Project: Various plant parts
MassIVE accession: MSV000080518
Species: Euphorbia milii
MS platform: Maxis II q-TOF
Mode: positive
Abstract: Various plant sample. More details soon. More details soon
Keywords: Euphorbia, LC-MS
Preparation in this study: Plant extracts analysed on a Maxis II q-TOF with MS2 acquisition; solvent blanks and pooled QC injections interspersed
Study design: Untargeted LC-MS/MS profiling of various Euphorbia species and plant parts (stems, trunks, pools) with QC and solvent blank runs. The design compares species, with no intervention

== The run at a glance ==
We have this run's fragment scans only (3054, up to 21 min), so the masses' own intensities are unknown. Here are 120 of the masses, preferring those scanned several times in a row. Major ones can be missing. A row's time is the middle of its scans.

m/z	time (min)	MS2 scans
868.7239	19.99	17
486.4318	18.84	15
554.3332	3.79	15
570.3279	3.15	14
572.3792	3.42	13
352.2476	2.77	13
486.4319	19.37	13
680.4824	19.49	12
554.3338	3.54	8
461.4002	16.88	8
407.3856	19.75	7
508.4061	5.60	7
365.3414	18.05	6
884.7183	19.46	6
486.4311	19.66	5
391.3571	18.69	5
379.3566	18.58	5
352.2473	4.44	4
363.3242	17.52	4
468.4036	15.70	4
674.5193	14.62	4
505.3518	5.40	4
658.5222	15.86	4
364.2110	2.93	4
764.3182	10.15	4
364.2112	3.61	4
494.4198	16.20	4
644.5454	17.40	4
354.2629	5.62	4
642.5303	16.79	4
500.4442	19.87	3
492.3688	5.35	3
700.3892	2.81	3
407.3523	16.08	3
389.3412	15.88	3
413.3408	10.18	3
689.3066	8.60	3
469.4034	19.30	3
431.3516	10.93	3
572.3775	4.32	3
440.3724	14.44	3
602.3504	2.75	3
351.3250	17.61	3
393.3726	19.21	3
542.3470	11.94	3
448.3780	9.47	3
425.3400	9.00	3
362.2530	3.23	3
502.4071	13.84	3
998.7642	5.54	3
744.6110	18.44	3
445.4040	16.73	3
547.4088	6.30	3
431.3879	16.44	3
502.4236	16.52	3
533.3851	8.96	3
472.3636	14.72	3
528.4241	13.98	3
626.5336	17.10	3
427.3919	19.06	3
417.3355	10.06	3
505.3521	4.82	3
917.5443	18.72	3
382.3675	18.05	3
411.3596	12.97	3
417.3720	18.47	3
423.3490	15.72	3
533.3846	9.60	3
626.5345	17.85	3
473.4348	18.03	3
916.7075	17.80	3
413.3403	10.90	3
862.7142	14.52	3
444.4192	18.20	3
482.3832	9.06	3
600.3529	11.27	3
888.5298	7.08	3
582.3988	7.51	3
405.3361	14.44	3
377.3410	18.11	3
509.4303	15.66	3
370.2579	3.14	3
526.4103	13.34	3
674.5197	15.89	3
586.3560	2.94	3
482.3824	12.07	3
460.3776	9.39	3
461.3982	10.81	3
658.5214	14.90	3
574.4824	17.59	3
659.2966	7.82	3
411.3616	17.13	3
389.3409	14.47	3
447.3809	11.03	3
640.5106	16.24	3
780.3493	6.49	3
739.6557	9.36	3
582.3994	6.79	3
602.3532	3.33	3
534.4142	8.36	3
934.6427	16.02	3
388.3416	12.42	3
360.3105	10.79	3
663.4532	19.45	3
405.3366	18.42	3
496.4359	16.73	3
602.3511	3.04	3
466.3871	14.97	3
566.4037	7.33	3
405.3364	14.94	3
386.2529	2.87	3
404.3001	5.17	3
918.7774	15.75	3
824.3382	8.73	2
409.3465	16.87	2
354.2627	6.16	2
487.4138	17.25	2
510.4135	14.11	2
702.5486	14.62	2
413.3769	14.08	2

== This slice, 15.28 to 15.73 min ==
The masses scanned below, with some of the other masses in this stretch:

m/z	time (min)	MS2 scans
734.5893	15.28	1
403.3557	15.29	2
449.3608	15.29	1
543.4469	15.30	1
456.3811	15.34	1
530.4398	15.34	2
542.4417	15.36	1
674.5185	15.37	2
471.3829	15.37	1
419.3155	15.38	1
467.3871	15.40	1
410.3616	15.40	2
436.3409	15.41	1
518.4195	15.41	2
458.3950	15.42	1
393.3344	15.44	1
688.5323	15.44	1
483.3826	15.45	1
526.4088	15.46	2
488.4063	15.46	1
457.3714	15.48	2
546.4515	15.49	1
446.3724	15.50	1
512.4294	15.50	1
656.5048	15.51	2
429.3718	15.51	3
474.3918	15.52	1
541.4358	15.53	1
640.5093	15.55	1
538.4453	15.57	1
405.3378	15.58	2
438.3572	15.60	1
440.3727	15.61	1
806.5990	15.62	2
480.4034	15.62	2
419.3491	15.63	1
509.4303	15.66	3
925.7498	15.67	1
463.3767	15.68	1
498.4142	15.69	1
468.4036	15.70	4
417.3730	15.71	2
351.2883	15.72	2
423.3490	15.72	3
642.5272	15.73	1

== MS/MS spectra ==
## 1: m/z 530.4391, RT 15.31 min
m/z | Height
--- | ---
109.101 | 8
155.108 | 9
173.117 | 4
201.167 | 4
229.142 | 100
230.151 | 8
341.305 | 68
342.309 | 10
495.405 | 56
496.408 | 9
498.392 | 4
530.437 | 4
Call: Ion formula probably C30H60NO6+.
Peaks:
109.101 C8H13+
155.108 C9H15O2+
229.142 C12H21O4+
341.305 C21H41O3+
495.405 C30H55O5+
530.437 C30H60NO6+ precursor

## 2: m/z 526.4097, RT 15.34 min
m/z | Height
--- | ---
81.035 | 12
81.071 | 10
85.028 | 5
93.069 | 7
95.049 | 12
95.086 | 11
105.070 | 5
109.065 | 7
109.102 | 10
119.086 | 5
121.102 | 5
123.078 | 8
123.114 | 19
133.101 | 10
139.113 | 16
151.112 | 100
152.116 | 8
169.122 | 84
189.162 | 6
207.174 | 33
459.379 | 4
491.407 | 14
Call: By mass alone: 109.102 C8H13+, 95.086 C7H11+, 81.071 C6H9+. No formula scored well. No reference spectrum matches.

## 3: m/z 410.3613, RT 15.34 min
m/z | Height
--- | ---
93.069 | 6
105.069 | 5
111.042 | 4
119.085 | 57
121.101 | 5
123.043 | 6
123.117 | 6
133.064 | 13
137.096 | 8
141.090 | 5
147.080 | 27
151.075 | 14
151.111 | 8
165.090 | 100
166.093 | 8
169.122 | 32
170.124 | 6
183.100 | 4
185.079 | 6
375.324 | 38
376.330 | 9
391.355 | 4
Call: Ion formula probably C25H48NO3+. A better scan would help confirm this.
Peaks:
93.069 C7H9+
105.069 C8H9+
111.042 C6H7O2+
119.085 C9H11+
123.043 C7H7O2+
123.117 C9H15+
133.064 C9H9O+
137.096 C9H13O+
141.090 C8H13O2+
147.080 C10H11O+
151.075 C9H11O2+
151.111 C10H15O+
165.090 C10H13O2+
169.122 C10H17O2+
183.100 C10H15O3+
375.324 C25H43O2+

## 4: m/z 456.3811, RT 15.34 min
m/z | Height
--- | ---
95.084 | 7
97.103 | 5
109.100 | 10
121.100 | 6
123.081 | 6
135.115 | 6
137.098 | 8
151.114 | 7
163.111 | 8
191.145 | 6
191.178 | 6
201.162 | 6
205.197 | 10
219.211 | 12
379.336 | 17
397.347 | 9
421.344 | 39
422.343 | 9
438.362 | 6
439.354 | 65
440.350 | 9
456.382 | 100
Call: Ion formula probably C30H50NO2+.
Peaks:
95.084 C7H11+
97.103 C7H13+
109.100 C8H13+
123.081 C8H11O+
135.115 C10H15+
137.098 C9H13O+
163.111 C11H15O+
191.145 C13H19O+
191.178 C14H23+
201.162 C15H21+
205.197 C15H25+
219.211 C16H27+
379.336 C28H43+
397.347 C28H45O+
421.344 C30H45O+
422.343 C29H44NO+
439.354 C30H47O2+
440.350 C29H46NO2+
456.382 C30H50NO2+ precursor

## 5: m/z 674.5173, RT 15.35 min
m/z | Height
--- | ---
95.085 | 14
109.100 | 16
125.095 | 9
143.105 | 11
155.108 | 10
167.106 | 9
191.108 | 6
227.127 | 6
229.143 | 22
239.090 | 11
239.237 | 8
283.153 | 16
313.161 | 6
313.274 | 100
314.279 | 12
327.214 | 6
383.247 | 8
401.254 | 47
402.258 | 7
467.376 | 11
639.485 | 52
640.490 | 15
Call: Ion formula probably C37H72NO9+.
Peaks:
95.085 C7H11+
109.100 C8H13+
125.095 C8H13O+
143.105 C8H15O2+
167.106 C10H15O2+
191.108 C12H15O2+
227.127 C12H19O4+
229.143 C12H21O4+
239.090 C12H15O5+
239.237 C16H31O+
283.153 C15H23O5+
313.274 C19H37O3+
401.254 C21H37O7+
467.376 C28H51O5+
639.485 C37H67O8+

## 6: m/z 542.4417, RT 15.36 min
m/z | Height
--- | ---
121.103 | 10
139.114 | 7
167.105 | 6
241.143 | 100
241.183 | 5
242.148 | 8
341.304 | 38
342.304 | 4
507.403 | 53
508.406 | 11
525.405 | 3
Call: Precursor loses H2O + NH3 to 507.403. Candidate ion formulas, none certain: C31H60NO6+, score 0.56. If C31H60NO6+: fragments: 507.403 C31H55O5+, 341.304 C21H41O3+, 241.143 C13H21O4+, 167.105 C10H15O2+. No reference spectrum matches.

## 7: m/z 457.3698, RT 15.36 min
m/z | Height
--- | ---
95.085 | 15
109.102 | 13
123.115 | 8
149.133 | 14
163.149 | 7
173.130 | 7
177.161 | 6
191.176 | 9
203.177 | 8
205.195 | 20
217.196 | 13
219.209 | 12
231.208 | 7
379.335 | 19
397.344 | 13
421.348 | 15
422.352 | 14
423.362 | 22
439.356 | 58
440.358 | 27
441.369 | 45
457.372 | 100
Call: Ion formula probably C30H49O3+. This ion alone may not settle the call.
Peaks:
95.085 C7H11+
109.102 C8H13+
123.115 C9H15+
163.149 C12H19+
173.130 C13H17+
203.177 C15H23+
205.195 C15H25+
217.196 C16H25+
219.209 C16H27+
231.208 C17H27+
379.335 C28H43+
397.344 C28H45O+
421.348 C30H45O+
439.356 C30H47O2+

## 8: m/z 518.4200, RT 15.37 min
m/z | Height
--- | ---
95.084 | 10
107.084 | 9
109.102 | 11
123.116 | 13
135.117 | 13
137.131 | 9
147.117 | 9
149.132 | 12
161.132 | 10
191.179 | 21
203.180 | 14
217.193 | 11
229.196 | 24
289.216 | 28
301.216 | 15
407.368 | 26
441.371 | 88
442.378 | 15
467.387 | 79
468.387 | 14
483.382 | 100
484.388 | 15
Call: C32H56NO4+; most likely C32H52O4 as [M+NH4]+. No structure assigned.
Peaks:
95.084 C7H11+
107.084 C8H11+
109.102 C8H13+
123.116 C9H15+
135.117 C10H15+
137.131 C10H17+
147.117 C11H15+
191.179 C14H23+
203.180 C15H23+
217.193 C16H25+
229.196 C17H25+
289.216 C19H29O2+
301.216 C20H29O2+
407.368 C30H47+
441.371 C30H49O2+
468.387 C31H50NO2+
483.382 C32H51O3+

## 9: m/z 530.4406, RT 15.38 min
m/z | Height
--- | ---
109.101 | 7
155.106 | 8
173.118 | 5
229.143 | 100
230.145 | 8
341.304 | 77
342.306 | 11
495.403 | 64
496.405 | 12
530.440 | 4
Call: Ion formula probably C30H60NO6+.
Peaks:
109.101 C8H13+
155.106 C9H15O2+
173.118 C9H17O3+
229.143 C12H21O4+
341.304 C21H41O3+
495.403 C30H55O5+
530.440 C30H60NO6+ precursor

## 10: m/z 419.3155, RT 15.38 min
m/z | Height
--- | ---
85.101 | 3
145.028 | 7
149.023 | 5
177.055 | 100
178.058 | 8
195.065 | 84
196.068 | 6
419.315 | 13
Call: C26H43O4+; most likely C26H42O4 as [M+H]+. No structure assigned.
Peaks:
145.028 C9H5O2+
149.023 C8H5O3+
177.055 C10H9O3+
195.065 C10H11O4+
419.315 C26H43O4+ precursor

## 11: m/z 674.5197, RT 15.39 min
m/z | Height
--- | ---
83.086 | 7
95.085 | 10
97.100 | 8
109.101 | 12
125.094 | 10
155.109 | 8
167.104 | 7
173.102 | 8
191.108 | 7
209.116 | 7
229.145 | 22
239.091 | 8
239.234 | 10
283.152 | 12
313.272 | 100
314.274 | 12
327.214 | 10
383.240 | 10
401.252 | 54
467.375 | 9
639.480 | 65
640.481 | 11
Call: Ion formula probably C37H72NO9+.
Peaks:
83.086 C6H11+
95.085 C7H11+
97.100 C7H13+
109.101 C8H13+
125.094 C8H13O+
191.108 C12H15O2+
209.116 C12H17O3+
229.145 C12H21O4+
239.091 C12H15O5+
239.234 C16H31O+
283.152 C15H23O5+
313.272 C19H37O3+
327.214 C18H31O5+
401.252 C21H37O7+
467.375 C28H51O5+
639.480 C37H67O8+

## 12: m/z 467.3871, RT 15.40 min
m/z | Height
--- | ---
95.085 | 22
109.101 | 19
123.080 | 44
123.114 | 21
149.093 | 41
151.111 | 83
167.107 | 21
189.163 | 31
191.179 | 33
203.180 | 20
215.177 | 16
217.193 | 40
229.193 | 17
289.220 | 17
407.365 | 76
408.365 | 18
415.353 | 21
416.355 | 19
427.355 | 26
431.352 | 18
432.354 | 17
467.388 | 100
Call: The ion is C32H51O2+.
Peaks:
95.085 C7H11+
109.101 C8H13+
123.080 C8H11O+
151.111 C10H15O+
167.107 C10H15O2+
189.163 C14H21+
191.179 C14H23+
203.180 C15H23+
215.177 C16H23+
217.193 C16H25+
229.193 C17H25+
407.365 C30H47+
415.353 C28H47O2+
427.355 C29H47O2+
467.388 C32H51O2+ precursor

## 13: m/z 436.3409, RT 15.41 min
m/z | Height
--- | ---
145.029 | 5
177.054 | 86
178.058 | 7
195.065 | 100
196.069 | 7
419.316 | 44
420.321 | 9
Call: Elutes with scan 10, and the two masses fit one molecule, C26H42O4, as [M+H]+ there and [M+NH4]+ here. hexadecyl (E)-3-(4-hydroxy-3-methoxyphenyl)prop-2-enoate, CCCCCCCCCCCCCCCCOC(=O)C=Cc1ccc(O)c(OC)c1 or a close isomer (C26H42O4, [M+NH4]+). Class: Cinnamic acids and derivatives.
Structure candidates for C26H42O4 [M+NH4]+, most likely first:
hexadecyl (E)-3-(4-hydroxy-3-methoxyphenyl)prop-2-enoate, CCCCCCCCCCCCCCCCOC(=O)C=Cc1ccc(O)c(OC)c1, p=0.30
3-(4-hexadecoxy-3-methoxyphenyl)prop-2-enoic acid, CCCCCCCCCCCCCCCCOc1ccc(C=CC(=O)O)cc1OC, p=0.04
not listed, p=0.66
Peaks:
145.029 C9H5O2+
177.054 C10H9O3+
195.065 C10H11O4+
419.316 C26H43O4+

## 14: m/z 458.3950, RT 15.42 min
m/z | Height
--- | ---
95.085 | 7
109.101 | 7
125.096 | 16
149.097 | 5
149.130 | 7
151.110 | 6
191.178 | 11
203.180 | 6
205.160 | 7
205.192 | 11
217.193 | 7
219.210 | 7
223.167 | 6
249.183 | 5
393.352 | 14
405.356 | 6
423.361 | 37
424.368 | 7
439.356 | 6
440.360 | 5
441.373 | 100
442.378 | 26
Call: C30H52NO2+; most likely C30H48O2 as [M+NH4]+. No structure assigned.
Structure candidates for C30H48O2 [M+NH4]+, most likely first:
Roburic acid, C=C(C)C1CCC2(C)C(CC=C3C4C(C)C(C)CCC4(C)CCC32C)C1(C)CCC(=O)O, p=0.05
CC1CCC2(C)CCC3(C)C(=CCC4C5(C)CCC(=O)OC(C)(C)C5CCC43C)C2C1C, p=0.05
not listed, p=0.90
Peaks:
95.085 C7H11+
109.101 C8H13+
125.096 C8H13O+
149.097 C10H13O+
151.110 C10H15O+
191.178 C14H23+
203.180 C15H23+
205.160 C14H21O+
205.192 C15H25+
217.193 C16H25+
219.210 C16H27+
223.167 C14H23O2+
249.183 C16H25O2+
393.352 C29H45+
423.361 C30H47O+
441.373 C30H49O2+

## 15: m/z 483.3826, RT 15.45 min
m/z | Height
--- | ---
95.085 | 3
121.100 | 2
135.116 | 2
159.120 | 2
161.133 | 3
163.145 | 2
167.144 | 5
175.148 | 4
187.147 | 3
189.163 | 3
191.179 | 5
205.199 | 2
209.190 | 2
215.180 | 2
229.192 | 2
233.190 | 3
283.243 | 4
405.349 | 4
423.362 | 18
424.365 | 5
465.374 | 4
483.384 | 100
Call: The ion is C32H51O3+. Class: Prenol lipids.
Peaks:
95.085 C7H11+
135.116 C10H15+
167.144 C11H19O+
175.148 C13H19+
187.147 C14H19+
189.163 C14H21+
191.179 C14H23+
209.190 C14H25O+
215.180 C16H23+
229.192 C17H25+
233.190 C16H25O+
283.243 C21H31+
405.349 C30H45+
423.362 C30H47O+
465.374 C32H49O2+
483.384 C32H51O3+ precursor

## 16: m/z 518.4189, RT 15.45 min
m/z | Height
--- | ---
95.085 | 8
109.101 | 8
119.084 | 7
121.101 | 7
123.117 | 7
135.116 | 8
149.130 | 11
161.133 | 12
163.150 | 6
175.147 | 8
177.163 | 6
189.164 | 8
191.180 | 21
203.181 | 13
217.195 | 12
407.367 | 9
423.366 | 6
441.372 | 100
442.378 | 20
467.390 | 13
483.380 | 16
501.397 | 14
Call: The ion is C32H56NO4+. Class: Prenol lipids.
Peaks:
95.085 C7H11+
109.101 C8H13+
119.084 C9H11+
123.117 C9H15+
135.116 C10H15+
175.147 C13H19+
177.163 C13H21+
189.164 C14H21+
191.180 C14H23+
203.181 C15H23+
217.195 C16H25+
407.367 C30H47+
423.366 C30H47O+
441.372 C30H49O2+
483.380 C32H51O3+
501.397 C32H53O4+

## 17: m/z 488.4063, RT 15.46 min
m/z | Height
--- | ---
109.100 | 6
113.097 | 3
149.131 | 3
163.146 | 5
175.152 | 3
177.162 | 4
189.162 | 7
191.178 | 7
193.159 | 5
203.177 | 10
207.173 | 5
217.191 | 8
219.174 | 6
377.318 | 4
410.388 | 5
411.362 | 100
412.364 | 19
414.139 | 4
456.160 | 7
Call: Ion formula probably C31H54NO3+. A better scan would help confirm this.
Peaks:
109.100 C8H13+
177.162 C13H21+
189.162 C14H21+
191.178 C14H23+
193.159 C13H21O+
203.177 C15H23+
207.173 C14H23O+
219.174 C15H23O+
377.318 C28H41+
411.362 C29H47O+

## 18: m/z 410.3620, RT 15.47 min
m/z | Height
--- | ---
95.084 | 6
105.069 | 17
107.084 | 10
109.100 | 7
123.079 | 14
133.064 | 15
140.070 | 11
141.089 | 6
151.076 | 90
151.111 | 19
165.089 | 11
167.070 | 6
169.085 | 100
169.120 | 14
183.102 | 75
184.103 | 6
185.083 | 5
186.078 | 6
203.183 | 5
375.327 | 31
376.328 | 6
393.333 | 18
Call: Ion formula probably C25H48NO3+.
Peaks:
95.084 C7H11+
105.069 C8H9+
107.084 C8H11+
109.100 C8H13+
123.079 C8H11O+
133.064 C9H9O+
140.070 C7H10NO2+
141.089 C8H13O2+
151.076 C9H11O2+
151.111 C10H15O+
165.089 C10H13O2+
167.070 C9H11O3+
169.085 C9H13O3+
169.120 C10H17O2+
183.102 C10H15O3+
375.327 C25H43O2+
393.333 C25H45O3+

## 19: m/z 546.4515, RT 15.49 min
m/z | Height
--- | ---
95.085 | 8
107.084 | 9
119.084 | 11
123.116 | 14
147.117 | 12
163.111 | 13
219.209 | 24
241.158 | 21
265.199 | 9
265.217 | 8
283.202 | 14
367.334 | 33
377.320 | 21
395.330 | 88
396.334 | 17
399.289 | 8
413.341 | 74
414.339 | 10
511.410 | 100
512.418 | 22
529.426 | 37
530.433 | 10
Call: Precursor loses NH3 to 529.426, H2O + NH3 to 511.410. No formula scored well. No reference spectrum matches.

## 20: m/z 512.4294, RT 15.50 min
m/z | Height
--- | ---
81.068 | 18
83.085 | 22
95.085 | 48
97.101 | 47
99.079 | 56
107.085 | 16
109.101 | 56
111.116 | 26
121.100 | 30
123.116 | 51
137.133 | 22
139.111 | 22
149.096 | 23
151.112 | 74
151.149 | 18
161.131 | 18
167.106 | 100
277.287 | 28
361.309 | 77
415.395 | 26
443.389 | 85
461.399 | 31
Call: Ion formula probably C30H58NO5+. This ion alone may not settle the call.
Peaks:
81.068 C6H9+
83.085 C6H11+
95.085 C7H11+
97.101 C7H13+
99.079 C6H11O+
107.085 C8H11+
109.101 C8H13+
111.116 C8H15+
123.116 C9H15+
137.133 C10H17+
139.111 C9H15O+
149.096 C10H13O+
151.112 C10H15O+
151.149 C11H19+
167.106 C10H15O2+
277.287 C20H37+
415.395 C29H51O+

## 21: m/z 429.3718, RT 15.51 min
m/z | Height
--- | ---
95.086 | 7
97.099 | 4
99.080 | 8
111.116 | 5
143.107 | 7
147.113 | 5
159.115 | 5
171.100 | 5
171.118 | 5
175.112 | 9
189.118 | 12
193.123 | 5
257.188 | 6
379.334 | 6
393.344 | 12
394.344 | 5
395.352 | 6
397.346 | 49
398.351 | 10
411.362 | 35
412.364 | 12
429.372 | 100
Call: C29H49O2+; most likely C29H48O2 as [M+H]+. No structure assigned.
Structure candidates for C29H48O2 [M+H]+, most likely first:
COC1CCC2(C)C3=CCC4(C)C(CCC4C(C)CCC(C)C(C)C)C(=CCC2C1)O3, p=0.10
not listed, p=0.90
Peaks:
95.086 C7H11+
97.099 C7H13+
99.080 C6H11O+
111.116 C8H15+
143.107 C8H15O2+
159.115 C12H15+
171.118 C13H15+
175.112 C12H15O+
193.123 C12H17O2+
257.188 C18H25O+
379.334 C28H43+
397.346 C28H45O+
411.362 C29H47O+
429.372 C29H49O2+ precursor

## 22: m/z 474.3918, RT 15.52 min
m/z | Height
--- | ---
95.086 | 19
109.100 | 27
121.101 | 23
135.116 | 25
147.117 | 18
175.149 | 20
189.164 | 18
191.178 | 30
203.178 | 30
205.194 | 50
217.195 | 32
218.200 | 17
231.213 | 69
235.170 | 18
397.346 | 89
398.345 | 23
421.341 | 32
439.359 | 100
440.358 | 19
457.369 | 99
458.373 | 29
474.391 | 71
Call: The ion is C30H52NO3+.
Peaks:
95.086 C7H11+
109.100 C8H13+
135.116 C10H15+
147.117 C11H15+
175.149 C13H19+
189.164 C14H21+
191.178 C14H23+
203.178 C15H23+
205.194 C15H25+
217.195 C16H25+
231.213 C17H27+
235.170 C15H23O2+
397.346 C28H45O+
398.345 C27H44NO+
421.341 C30H45O+
439.359 C30H47O2+
457.369 C30H49O3+
474.391 C30H52NO3+ precursor

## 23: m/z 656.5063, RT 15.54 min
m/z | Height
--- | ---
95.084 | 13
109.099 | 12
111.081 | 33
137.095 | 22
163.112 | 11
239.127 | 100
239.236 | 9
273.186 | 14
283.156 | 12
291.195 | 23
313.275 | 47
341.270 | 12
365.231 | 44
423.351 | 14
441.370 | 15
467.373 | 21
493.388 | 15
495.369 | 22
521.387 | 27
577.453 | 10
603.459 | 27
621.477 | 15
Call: Ion formula probably C37H70NO8+.
Peaks:
95.084 C7H11+
111.081 C7H11O+
137.095 C9H13O+
163.112 C11H15O+
239.127 C13H19O4+
239.236 C16H31O+
273.186 C18H25O2+
291.195 C18H27O3+
313.275 C19H37O3+
341.270 C20H37O4+
467.373 C28H51O5+
493.388 C30H53O5+
495.369 C29H51O6+
603.459 C37H63O6+
621.477 C37H65O7+

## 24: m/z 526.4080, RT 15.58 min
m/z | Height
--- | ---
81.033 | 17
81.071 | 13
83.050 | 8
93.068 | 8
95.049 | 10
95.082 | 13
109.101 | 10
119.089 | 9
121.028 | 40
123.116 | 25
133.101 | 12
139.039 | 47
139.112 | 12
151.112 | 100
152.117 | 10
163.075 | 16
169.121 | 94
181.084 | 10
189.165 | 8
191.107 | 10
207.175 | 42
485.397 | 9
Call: By mass alone: 81.071 C6H9+. No formula scored well. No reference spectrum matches.

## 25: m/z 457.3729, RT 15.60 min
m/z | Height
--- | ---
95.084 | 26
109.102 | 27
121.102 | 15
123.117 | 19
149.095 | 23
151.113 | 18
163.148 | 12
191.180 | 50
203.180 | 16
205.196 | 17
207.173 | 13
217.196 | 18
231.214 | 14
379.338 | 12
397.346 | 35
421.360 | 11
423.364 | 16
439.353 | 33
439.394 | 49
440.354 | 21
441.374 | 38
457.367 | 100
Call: By mass alone: 123.117 C9H15+, 109.102 C8H13+. No formula scored well. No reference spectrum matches.

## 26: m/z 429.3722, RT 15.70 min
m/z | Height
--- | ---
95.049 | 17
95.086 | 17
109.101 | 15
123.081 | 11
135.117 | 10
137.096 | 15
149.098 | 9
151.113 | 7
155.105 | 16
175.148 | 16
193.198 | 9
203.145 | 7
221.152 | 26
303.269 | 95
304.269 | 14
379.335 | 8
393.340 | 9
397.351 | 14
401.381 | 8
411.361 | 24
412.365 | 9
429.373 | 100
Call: C29H49O2+; most likely C29H48O2 as [M+H]+. No structure assigned.
Structure candidates for C29H48O2 [M+H]+, most likely first:
CC(C)CCCC(C)C1CCC2C3=C(CCC21C)C1(C)CCC(O)C(C)(C=O)C1CC3, p=0.04
CC(C)CCCC(C)C1CCC2(C)C1(C)CCC13OC21CCC1C(C)C(=O)CCC13C, p=0.04
COC1=CC2=C(CO)CC3C(CCC4(C)C(C(C)CCCC(C)C)CCC34)C2(C)CC1, p=0.04
COC(=O)C1CCC2(C)C(=CCC3C2CCC2(C)C(C(C)CCCC(C)C)CCC32)C1, p=0.03
not listed, p=0.85
Peaks:
95.049 C6H7O+
95.086 C7H11+
109.101 C8H13+
123.081 C8H11O+
135.117 C10H15+
137.096 C9H13O+
155.105 C9H15O2+
175.148 C13H19+
203.145 C14H19O+
221.152 C14H21O2+
303.269 C21H35O+
379.335 C28H43+
401.381 C28H49O+
411.361 C29H47O+
429.373 C29H49O2+ precursor

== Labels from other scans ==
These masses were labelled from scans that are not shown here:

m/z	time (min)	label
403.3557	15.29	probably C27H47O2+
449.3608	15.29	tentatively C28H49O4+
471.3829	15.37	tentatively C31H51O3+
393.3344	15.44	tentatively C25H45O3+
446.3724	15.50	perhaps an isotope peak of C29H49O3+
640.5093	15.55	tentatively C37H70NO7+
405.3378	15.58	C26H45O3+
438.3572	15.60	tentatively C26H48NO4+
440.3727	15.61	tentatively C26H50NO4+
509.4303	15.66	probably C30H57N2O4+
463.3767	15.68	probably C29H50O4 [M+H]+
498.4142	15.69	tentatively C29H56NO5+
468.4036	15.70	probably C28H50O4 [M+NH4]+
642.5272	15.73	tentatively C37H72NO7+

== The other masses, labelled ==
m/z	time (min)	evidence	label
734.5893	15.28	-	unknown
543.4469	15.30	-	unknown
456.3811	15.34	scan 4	tentatively C30H50NO2+
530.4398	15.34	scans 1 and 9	tentatively C30H60NO6+
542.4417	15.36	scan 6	unknown
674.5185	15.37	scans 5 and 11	tentatively C37H72NO9+
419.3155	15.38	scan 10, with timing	probably [M+H]+ of the molecule that gives 436.3409 (C26H42O4)
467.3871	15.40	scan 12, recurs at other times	C32H51O2+ (perhaps background, or a peak's tail)
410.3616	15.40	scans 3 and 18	tentatively C25H48NO3+
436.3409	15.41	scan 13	hexadecyl (E)-3-(4-hydroxy-3-methoxyphenyl)prop-2-enoate or an isomer, C26H42O4 [M+NH4]+
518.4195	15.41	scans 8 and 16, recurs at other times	probably C32H52O4 [M+NH4]+ (perhaps background, or a peak's tail)
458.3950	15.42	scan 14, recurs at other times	probably C30H48O2 [M+NH4]+ (perhaps background, or a peak's tail)
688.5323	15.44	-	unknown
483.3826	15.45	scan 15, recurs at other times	C32H51O3+ (perhaps background, or a peak's tail)
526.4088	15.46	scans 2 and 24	unknown
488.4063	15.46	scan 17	tentatively C31H54NO3+
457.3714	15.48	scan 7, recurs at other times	tentatively C30H49O3+ (perhaps background, or a peak's tail)
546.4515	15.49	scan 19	unknown
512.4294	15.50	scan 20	tentatively C30H58NO5+
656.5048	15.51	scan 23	tentatively C37H70NO8+
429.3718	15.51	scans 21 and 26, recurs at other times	probably C29H48O2 [M+H]+ (perhaps background, or a peak's tail)
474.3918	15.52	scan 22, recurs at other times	C30H52NO3+ (perhaps background, or a peak's tail)
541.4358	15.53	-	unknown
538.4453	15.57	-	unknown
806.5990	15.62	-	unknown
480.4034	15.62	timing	probably [M+NH4]+ of the molecule that gives 463.3767 (C29H50O4)
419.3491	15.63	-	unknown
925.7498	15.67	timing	probably [2M+H]+ of the molecule that gives 463.3767 (C29H50O4)
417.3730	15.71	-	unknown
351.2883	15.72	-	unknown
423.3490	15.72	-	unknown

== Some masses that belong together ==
- At 15.41 min, 2 masses probably come from one molecule, hexadecyl (E)-3-(4-hydroxy-3-methoxyphenyl)prop-2-enoate or an isomer (C26H42O4): 436.3409 [M+NH4]+ and 419.3155 [M+H]+.
- At 15.68 min, 3 masses probably come from one molecule, C29H50O4: 463.3767 [M+H]+, 480.4034 [M+NH4]+ and 925.7498 [2M+H]+.